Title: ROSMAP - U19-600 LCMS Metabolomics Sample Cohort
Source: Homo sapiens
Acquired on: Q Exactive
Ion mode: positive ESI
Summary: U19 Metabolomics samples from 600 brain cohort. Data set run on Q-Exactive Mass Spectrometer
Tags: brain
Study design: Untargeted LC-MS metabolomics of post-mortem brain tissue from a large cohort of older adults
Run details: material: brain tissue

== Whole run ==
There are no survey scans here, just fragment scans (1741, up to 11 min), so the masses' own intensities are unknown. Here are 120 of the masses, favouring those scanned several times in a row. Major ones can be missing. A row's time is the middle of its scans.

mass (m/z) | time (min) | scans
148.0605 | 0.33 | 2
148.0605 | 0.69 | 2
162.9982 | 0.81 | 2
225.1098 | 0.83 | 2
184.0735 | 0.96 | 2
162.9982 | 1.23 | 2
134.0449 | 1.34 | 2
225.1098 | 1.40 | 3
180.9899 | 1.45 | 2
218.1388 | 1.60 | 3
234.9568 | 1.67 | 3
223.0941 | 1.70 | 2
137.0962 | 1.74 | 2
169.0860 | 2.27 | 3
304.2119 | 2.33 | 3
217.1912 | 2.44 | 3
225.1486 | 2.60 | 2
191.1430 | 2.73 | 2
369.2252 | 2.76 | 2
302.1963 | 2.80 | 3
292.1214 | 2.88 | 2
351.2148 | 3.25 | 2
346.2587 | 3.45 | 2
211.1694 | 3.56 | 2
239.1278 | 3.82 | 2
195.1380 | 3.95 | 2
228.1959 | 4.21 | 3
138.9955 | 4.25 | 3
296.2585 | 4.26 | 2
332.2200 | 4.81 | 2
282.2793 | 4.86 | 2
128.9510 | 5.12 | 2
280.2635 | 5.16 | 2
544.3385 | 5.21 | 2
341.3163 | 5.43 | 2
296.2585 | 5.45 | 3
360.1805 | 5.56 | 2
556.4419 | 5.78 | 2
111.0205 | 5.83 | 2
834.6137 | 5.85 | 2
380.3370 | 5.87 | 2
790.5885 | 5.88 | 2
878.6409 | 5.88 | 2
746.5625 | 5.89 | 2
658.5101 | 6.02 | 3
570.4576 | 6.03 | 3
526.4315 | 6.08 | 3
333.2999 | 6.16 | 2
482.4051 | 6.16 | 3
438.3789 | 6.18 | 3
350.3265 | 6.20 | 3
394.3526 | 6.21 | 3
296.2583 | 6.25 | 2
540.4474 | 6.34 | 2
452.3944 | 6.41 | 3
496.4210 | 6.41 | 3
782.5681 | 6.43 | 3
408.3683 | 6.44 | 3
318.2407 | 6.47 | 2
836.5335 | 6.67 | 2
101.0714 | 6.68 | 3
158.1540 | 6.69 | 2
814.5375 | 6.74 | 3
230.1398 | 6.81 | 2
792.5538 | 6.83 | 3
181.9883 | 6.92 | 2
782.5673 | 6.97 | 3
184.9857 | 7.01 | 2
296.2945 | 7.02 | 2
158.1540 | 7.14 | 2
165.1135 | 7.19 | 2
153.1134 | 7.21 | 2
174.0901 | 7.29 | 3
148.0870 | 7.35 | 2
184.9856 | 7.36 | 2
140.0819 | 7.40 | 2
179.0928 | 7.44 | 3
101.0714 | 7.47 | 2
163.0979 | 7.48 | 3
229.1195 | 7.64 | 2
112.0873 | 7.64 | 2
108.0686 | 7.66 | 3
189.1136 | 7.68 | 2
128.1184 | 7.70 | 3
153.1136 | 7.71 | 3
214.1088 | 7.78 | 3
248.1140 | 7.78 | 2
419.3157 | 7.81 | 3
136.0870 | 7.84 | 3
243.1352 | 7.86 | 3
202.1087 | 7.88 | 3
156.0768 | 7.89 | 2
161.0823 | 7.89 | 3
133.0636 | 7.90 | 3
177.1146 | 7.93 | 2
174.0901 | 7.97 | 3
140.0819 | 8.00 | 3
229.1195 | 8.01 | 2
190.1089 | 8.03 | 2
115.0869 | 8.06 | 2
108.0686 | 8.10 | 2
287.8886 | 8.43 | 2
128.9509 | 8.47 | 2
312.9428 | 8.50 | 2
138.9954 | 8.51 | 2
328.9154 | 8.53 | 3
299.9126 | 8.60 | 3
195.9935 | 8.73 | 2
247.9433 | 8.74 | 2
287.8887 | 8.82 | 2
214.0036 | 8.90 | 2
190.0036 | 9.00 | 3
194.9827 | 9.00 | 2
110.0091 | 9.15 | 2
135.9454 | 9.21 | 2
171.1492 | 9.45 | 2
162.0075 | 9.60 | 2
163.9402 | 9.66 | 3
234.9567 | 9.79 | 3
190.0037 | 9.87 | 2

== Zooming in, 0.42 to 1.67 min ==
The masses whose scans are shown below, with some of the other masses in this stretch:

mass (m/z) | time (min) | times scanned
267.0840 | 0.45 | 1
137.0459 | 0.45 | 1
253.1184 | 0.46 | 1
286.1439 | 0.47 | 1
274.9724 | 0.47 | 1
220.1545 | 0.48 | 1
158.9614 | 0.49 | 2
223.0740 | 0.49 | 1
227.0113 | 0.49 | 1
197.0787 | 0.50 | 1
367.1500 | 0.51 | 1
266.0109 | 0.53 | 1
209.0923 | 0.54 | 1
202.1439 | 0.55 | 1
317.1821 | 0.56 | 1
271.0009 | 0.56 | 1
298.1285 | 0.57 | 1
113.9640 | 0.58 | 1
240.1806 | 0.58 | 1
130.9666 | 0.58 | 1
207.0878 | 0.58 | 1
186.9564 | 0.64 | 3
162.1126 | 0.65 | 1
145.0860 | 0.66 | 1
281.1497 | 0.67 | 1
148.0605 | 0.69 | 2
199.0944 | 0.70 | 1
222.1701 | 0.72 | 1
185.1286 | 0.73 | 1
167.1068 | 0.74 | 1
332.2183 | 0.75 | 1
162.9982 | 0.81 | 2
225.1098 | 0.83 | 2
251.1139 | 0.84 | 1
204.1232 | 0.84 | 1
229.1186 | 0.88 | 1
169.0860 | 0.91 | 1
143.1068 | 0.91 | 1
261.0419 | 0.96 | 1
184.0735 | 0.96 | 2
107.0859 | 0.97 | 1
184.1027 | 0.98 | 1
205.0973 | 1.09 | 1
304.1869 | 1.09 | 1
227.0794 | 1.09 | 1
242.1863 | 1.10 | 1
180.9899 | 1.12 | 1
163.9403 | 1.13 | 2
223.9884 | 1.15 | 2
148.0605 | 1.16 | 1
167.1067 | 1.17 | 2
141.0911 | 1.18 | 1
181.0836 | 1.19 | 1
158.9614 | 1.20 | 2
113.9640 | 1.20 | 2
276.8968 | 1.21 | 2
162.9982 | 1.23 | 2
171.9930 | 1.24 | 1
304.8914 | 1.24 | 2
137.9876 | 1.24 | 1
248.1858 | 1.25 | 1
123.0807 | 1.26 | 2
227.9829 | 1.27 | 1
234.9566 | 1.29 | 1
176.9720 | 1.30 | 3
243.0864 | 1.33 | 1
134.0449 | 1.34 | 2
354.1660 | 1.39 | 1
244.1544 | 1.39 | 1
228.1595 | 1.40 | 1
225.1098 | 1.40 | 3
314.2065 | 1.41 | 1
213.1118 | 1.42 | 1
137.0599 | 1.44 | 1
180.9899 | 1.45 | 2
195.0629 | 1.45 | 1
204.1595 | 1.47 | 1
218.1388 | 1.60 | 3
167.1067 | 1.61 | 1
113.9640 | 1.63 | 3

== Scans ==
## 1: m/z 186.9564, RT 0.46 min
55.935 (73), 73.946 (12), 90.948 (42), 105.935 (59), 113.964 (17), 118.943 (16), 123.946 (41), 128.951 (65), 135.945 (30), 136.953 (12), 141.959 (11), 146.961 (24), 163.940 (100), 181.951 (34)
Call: Likely inorganic or metal-containing ion. Estimated probability 0.80.

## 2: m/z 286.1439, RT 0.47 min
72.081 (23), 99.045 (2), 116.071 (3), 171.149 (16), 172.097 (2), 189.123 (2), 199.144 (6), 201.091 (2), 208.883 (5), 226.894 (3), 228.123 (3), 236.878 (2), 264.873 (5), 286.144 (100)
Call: Tentative composition C17H20NO3+.

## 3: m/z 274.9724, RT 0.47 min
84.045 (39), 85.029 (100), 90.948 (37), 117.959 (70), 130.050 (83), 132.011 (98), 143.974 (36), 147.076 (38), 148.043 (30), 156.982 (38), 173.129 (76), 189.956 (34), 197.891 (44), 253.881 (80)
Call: Likely inorganic or metal-containing ion. A better scan would help confirm this. Estimated probability 0.78.

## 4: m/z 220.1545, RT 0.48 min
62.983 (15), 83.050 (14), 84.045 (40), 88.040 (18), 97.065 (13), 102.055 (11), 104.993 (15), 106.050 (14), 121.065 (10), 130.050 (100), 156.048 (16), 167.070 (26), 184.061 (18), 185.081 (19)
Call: Tentative composition C10H22NO4+. Much of the strong signal is not assigned to this ion.

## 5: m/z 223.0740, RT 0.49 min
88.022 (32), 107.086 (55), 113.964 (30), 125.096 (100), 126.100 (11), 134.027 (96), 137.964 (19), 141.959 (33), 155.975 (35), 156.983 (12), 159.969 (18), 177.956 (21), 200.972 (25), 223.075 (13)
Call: Composition C7H15N2O4S+; not identified further. Much of the strong signal is not assigned to this ion.

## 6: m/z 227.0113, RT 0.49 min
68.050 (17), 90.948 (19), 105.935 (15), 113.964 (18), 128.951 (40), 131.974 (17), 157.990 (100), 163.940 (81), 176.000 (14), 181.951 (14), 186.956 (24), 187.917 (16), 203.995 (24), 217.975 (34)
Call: Likely inorganic or metal-containing ion. Estimated probability 0.80.

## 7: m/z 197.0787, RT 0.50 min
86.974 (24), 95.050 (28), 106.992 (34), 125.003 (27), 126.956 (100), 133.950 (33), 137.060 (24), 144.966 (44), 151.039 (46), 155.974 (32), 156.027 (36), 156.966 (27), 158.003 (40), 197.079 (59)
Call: Tentative composition C8H14NaO4+. This ion alone may not settle the call. Much of the strong signal is not assigned to this ion.

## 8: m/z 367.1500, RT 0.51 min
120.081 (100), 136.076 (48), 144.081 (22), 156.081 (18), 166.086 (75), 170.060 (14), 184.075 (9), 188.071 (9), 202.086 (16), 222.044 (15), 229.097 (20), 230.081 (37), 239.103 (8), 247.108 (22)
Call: Ion C17H23N2O7+, likely [M+H]+ of C17H22N2O7; structure open. Estimated probability 0.78.
Chance of each structure for C17H22N2O7 [M+H]+:
Tryptophan 2-C-mannoside, NC(Cc1c(C2OC(CO)C(O)C(O)C2O)[nH]c2ccccc12)C(=O)O 0.28
1-beta-D-Glucopyranosyl-L-tryptophan, NC(Cc1cn(C2OC(CO)C(O)C(O)C2O)c2ccccc12)C(=O)O 0.07
something else 0.65
Peak assignments:
120.081 C8H10N+
136.076 C8H10NO+
144.081 C10H10N+
156.081 C11H10N+
166.086 C9H12NO2+
170.060 C11H8NO+
184.075 C12H10NO+
188.071 C11H10NO2+
202.086 C12H12NO2+
229.097 C13H13N2O2+
230.081 C13H12NO3+
239.103 C11H15N2O4+
247.108 C13H15N2O3+

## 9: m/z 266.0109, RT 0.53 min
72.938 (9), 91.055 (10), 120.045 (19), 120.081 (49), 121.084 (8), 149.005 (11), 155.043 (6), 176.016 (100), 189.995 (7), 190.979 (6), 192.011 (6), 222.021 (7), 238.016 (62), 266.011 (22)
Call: Likely iron adduct ion: FeC10H12NO4+. Estimated probability 0.74.

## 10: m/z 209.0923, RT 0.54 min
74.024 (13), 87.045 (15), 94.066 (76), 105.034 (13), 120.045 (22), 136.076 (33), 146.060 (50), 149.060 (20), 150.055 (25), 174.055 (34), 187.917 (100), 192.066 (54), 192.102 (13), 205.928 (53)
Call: [M+H]+ of C10H12N2O3: Kynurenine, Nc1ccccc1C(=O)CC(N)C(=O)O. Estimated probability 0.99. Likely class: Organooxygen compounds.
Chance of each structure for C10H12N2O3 [M+H]+:
Kynurenine, Nc1ccccc1C(=O)CC(N)C(=O)O 0.99
something else 0.01
Peak assignments:
74.024 C2H4NO2+
87.045 C4H7O2+
94.066 C6H8N+ (piece *c1ccccc1N)
105.034 C7H5O+ benzoyl
120.045 C7H6NO+ (piece *C(=O)c1ccccc1N)
136.076 C8H10NO+ (piece *CC(=O)c1ccccc1N)
146.060 C9H8NO+ (CH5NO2 lost)
149.060 C9H9O2+ (CH4N2O lost)
150.055 C8H8NO2+ (C2H5NO lost)
174.055 C10H8NO2+ (H2O + NH3 lost)
192.066 C10H10NO3+ (NH3 lost)

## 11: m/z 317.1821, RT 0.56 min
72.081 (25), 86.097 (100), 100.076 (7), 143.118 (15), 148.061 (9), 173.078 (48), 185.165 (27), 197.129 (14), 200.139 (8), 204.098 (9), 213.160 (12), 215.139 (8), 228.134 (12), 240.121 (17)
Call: Ion C13H25N4O5+, likely [M+H]+ of C13H24N4O5; structure open. Estimated probability 0.75.
Peak assignments:
72.081 C4H10N+
86.097 C5H12N+
100.076 C5H10NO+
143.118 C7H15N2O+
148.061 C5H10NO4+
185.165 C10H21N2O+
197.129 C10H17N2O2+
200.139 C9H18N3O2+
204.098 C7H14N3O4+
213.160 C11H21N2O2+
215.139 C10H19N2O3+
228.134 C10H18N3O3+ (C3H7NO2 lost)

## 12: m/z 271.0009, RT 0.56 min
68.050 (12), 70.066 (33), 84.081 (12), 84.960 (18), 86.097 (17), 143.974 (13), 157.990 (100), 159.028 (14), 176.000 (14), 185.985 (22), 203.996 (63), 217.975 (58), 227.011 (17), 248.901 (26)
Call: Likely iron adduct ion: FeC5H14N3O4Cl+. Estimated probability 0.76.

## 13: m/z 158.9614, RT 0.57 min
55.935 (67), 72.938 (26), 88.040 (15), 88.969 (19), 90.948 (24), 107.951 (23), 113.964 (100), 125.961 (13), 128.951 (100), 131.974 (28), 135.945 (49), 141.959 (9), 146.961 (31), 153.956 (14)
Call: Likely salt cluster ion. Estimated probability 0.80.

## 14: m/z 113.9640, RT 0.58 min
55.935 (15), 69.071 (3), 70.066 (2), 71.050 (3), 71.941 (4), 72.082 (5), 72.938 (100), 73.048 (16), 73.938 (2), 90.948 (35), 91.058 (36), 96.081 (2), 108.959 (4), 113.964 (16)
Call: Likely iron adduct ion: FeC2H4NO+. Estimated probability 0.97.

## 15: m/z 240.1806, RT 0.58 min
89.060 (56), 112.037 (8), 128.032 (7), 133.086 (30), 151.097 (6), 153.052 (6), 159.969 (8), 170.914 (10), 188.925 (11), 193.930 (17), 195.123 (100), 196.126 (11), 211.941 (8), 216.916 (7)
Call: Tentatively 3,6,9,12-Tetraoxatetradecan-1-ol, CCOCCOCCOCCOCCO (C10H22O5, [M+NH4]+). Estimated probability 0.59. Likely class: Organooxygen compounds.
Chance of each structure for C10H22O5 [M+NH4]+:
3,6,9,12-Tetraoxatetradecan-1-ol, CCOCCOCCOCCOCCO 0.59
something else 0.41
Peak assignments:
89.060 C4H9O2+
151.097 C6H15O4+ (C4H11NO lost)
195.123 C8H19O5+ (C2H7N lost)

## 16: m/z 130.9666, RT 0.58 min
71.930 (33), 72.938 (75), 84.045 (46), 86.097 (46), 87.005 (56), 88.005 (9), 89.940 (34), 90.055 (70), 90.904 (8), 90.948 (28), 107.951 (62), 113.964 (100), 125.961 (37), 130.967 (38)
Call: Likely iron adduct ion: FeC2H5NO2+. Estimated probability 0.97.

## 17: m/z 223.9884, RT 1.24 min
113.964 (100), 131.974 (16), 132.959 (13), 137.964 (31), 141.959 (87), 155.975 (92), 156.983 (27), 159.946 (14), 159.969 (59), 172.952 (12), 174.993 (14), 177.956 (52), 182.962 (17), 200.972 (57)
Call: Likely inorganic or metal-containing ion. Estimated probability 0.80.

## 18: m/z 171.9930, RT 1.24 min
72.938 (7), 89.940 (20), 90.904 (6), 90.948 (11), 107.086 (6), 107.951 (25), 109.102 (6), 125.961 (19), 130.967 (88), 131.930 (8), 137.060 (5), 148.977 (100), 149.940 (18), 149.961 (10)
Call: Likely inorganic or metal-containing ion. Estimated probability 0.80.

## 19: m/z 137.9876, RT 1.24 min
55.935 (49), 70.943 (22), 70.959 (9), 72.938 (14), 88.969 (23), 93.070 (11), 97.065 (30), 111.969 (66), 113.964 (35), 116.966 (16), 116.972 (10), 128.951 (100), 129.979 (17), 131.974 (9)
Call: Likely inorganic or metal-containing ion. Estimated probability 0.80.

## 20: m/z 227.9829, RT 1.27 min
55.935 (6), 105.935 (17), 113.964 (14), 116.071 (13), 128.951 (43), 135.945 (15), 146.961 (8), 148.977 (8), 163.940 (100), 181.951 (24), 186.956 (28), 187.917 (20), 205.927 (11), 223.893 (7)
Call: Likely inorganic or metal-containing ion. Estimated probability 0.80.

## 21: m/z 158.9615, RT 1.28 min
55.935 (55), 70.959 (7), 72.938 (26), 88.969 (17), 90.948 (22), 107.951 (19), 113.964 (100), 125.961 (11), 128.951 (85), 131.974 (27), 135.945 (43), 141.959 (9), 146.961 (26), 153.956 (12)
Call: Likely salt cluster ion. Estimated probability 0.80.

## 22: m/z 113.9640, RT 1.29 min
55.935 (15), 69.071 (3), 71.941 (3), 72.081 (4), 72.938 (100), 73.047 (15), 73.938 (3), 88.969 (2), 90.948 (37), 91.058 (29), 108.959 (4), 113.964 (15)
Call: Likely iron adduct ion: FeC2H4NO+. Estimated probability 0.97.

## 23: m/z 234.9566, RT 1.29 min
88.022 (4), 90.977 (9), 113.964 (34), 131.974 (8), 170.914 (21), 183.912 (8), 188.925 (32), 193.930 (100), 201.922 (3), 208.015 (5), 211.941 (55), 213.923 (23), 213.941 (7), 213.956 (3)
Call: Likely inorganic or metal-containing ion. Estimated probability 0.80.

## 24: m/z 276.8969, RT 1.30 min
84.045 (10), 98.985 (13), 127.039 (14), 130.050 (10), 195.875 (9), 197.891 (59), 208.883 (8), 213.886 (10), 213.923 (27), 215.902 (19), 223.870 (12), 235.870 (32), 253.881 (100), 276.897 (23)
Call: Likely inorganic or metal-containing ion. Estimated probability 0.80.

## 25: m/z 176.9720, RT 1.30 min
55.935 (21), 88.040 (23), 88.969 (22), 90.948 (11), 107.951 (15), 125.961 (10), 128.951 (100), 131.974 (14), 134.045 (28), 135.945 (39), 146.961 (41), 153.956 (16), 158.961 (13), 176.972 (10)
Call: Likely inorganic or metal-containing ion. Estimated probability 0.80.

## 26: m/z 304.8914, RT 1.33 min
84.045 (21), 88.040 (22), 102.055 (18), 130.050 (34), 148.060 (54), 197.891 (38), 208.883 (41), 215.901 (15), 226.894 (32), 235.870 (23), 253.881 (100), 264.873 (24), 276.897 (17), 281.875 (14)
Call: Likely inorganic or metal-containing ion. Estimated probability 0.80.

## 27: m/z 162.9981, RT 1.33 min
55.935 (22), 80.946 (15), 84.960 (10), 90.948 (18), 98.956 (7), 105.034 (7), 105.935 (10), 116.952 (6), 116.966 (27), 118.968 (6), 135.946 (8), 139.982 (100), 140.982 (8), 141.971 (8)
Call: Likely inorganic or metal-containing ion. Estimated probability 0.80.

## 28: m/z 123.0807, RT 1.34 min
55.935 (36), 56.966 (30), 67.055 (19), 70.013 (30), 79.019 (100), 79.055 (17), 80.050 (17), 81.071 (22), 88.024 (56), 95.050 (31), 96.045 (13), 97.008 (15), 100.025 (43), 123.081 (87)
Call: Ion C8H11O+, likely [M+H]+ of C8H10O; structure open.

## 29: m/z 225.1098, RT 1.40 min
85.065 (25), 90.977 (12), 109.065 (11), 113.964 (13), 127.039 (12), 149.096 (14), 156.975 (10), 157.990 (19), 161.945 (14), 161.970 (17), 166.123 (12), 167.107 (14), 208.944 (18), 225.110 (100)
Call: Composition C10H18NaO4+; not identified further. A better scan would help confirm this.

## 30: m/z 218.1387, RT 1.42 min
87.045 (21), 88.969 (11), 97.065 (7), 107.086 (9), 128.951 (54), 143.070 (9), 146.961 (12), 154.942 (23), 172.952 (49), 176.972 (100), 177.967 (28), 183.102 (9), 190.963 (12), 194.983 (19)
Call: Ion C10H20NO4+, likely [M+NH4]+ of C10H16O4; structure open. Much of the strong signal is not assigned to this ion.

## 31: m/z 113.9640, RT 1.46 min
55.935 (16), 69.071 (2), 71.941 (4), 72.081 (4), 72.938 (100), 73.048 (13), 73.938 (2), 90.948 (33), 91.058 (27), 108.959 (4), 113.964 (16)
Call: Likely iron adduct ion: FeC2H4NO+. Estimated probability 0.97.

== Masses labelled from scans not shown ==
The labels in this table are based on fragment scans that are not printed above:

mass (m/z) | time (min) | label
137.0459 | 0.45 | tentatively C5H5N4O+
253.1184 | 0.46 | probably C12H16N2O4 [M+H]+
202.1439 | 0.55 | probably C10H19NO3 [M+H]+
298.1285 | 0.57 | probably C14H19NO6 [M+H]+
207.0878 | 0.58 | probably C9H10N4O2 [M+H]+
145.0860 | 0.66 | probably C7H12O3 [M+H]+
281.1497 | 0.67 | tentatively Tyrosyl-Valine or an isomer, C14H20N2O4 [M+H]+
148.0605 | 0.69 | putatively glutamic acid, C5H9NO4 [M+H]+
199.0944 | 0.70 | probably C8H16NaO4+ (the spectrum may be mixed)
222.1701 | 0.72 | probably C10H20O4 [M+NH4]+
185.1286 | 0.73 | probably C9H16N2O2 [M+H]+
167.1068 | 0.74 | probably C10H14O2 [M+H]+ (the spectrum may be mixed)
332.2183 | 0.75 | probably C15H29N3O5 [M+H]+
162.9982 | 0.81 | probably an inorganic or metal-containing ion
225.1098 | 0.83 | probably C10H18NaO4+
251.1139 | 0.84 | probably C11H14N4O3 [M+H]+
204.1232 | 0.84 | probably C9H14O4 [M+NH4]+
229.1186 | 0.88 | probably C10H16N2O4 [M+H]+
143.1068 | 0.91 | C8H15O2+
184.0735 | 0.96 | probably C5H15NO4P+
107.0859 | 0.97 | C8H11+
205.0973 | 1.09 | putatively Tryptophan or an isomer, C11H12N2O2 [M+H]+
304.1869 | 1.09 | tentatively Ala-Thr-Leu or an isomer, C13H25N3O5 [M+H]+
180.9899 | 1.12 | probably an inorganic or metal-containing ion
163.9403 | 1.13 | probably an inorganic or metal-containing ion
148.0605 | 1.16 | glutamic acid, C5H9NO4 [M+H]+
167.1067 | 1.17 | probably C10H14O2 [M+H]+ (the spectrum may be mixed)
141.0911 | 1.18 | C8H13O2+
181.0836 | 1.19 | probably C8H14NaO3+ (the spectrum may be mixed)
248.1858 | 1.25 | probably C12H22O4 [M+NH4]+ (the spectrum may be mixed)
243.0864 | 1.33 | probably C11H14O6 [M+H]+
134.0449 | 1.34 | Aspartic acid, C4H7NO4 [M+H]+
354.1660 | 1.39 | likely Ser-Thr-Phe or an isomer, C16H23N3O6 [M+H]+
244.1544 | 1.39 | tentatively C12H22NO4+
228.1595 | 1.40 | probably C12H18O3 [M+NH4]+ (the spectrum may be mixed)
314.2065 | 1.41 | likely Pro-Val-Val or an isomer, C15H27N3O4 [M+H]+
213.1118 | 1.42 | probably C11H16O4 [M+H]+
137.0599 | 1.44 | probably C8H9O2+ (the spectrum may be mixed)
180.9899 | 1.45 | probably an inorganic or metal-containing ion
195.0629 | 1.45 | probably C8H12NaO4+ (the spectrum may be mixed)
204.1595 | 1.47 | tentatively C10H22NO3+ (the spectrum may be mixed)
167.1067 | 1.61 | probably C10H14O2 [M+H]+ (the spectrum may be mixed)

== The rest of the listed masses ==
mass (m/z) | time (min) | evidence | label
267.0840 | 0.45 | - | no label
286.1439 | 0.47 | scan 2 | tentatively C17H20NO3+
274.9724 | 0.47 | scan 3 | probably an inorganic or metal-containing ion
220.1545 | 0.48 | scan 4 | tentatively C10H22NO4+ (the spectrum may be mixed)
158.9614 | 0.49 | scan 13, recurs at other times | probably a salt cluster ion (perhaps background, or a peak's tail)
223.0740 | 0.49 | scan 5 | probably C7H15N2O4S+ (the spectrum may be mixed)
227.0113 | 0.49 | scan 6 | probably an inorganic or metal-containing ion
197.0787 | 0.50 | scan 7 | tentatively C8H14NaO4+ (the spectrum may be mixed)
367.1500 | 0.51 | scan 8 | probably C17H22N2O7 [M+H]+
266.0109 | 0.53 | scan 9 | probably an iron adduct ion
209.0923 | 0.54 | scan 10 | Kynurenine, C10H12N2O3 [M+H]+
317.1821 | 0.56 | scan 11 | probably C13H24N4O5 [M+H]+
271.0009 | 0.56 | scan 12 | probably an iron adduct ion
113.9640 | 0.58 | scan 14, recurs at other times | probably an iron adduct ion (perhaps background, or a peak's tail)
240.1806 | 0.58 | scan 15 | tentatively 3,6,9,12-Tetraoxatetradecan-1-ol, C10H22O5 [M+NH4]+, usually a lab contaminant
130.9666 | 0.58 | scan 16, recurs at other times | probably an iron adduct ion (perhaps background, or a peak's tail)
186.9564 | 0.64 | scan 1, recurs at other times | probably an inorganic or metal-containing ion (perhaps background, or a peak's tail)
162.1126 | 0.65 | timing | probably [M+NH4]+ of the molecule that gives 145.0860 (C7H12O3)
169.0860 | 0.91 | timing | probably [M+H-H2O]+ of the molecule that gives 204.1232 (C9H14O4)
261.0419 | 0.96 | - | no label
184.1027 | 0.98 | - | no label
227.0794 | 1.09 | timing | probably [M+Na]+ of the molecule that gives 205.0973 (putatively Tryptophan or an isomer)
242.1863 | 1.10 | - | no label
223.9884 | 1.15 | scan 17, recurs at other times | probably an inorganic or metal-containing ion (perhaps background, or a peak's tail)
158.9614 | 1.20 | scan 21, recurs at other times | probably a salt cluster ion (perhaps background, or a peak's tail)
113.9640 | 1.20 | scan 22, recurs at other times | probably an iron adduct ion (perhaps background, or a peak's tail)
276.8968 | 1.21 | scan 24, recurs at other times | probably an inorganic or metal-containing ion (perhaps background, or a peak's tail)
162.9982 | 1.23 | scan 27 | probably an inorganic or metal-containing ion
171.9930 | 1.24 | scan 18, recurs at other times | probably an inorganic or metal-containing ion (perhaps background, or a peak's tail)
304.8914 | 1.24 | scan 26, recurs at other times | probably an inorganic or metal-containing ion (perhaps background, or a peak's tail)
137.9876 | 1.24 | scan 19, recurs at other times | probably an inorganic or metal-containing ion (perhaps background, or a peak's tail)
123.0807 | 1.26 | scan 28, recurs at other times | probably C8H10O [M+H]+ (perhaps background, or a peak's tail)
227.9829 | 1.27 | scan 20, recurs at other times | probably an inorganic or metal-containing ion (perhaps background, or a peak's tail)
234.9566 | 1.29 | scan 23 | probably an inorganic or metal-containing ion
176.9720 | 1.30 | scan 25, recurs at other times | probably an inorganic or metal-containing ion (perhaps background, or a peak's tail)
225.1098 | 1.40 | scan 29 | probably C10H18NaO4+
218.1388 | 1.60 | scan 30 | probably C10H16O4 [M+NH4]+ (the spectrum may be mixed)
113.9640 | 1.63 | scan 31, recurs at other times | probably an iron adduct ion (perhaps background, or a peak's tail)

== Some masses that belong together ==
- At 0.66 min, 2 masses probably come from one molecule, C7H12O3: 145.0860 [M+H]+ and 162.1126 [M+NH4]+.
- At 0.84 min, 2 masses probably come from one molecule, C9H14O4: 204.1232 [M+NH4]+ and 169.0860 [M+H-H2O]+.
- At 1.09 min, 2 masses probably come from one molecule, putatively Tryptophan or an isomer (C11H12N2O2): 205.0973 [M+H]+ and 227.0794 [M+Na]+.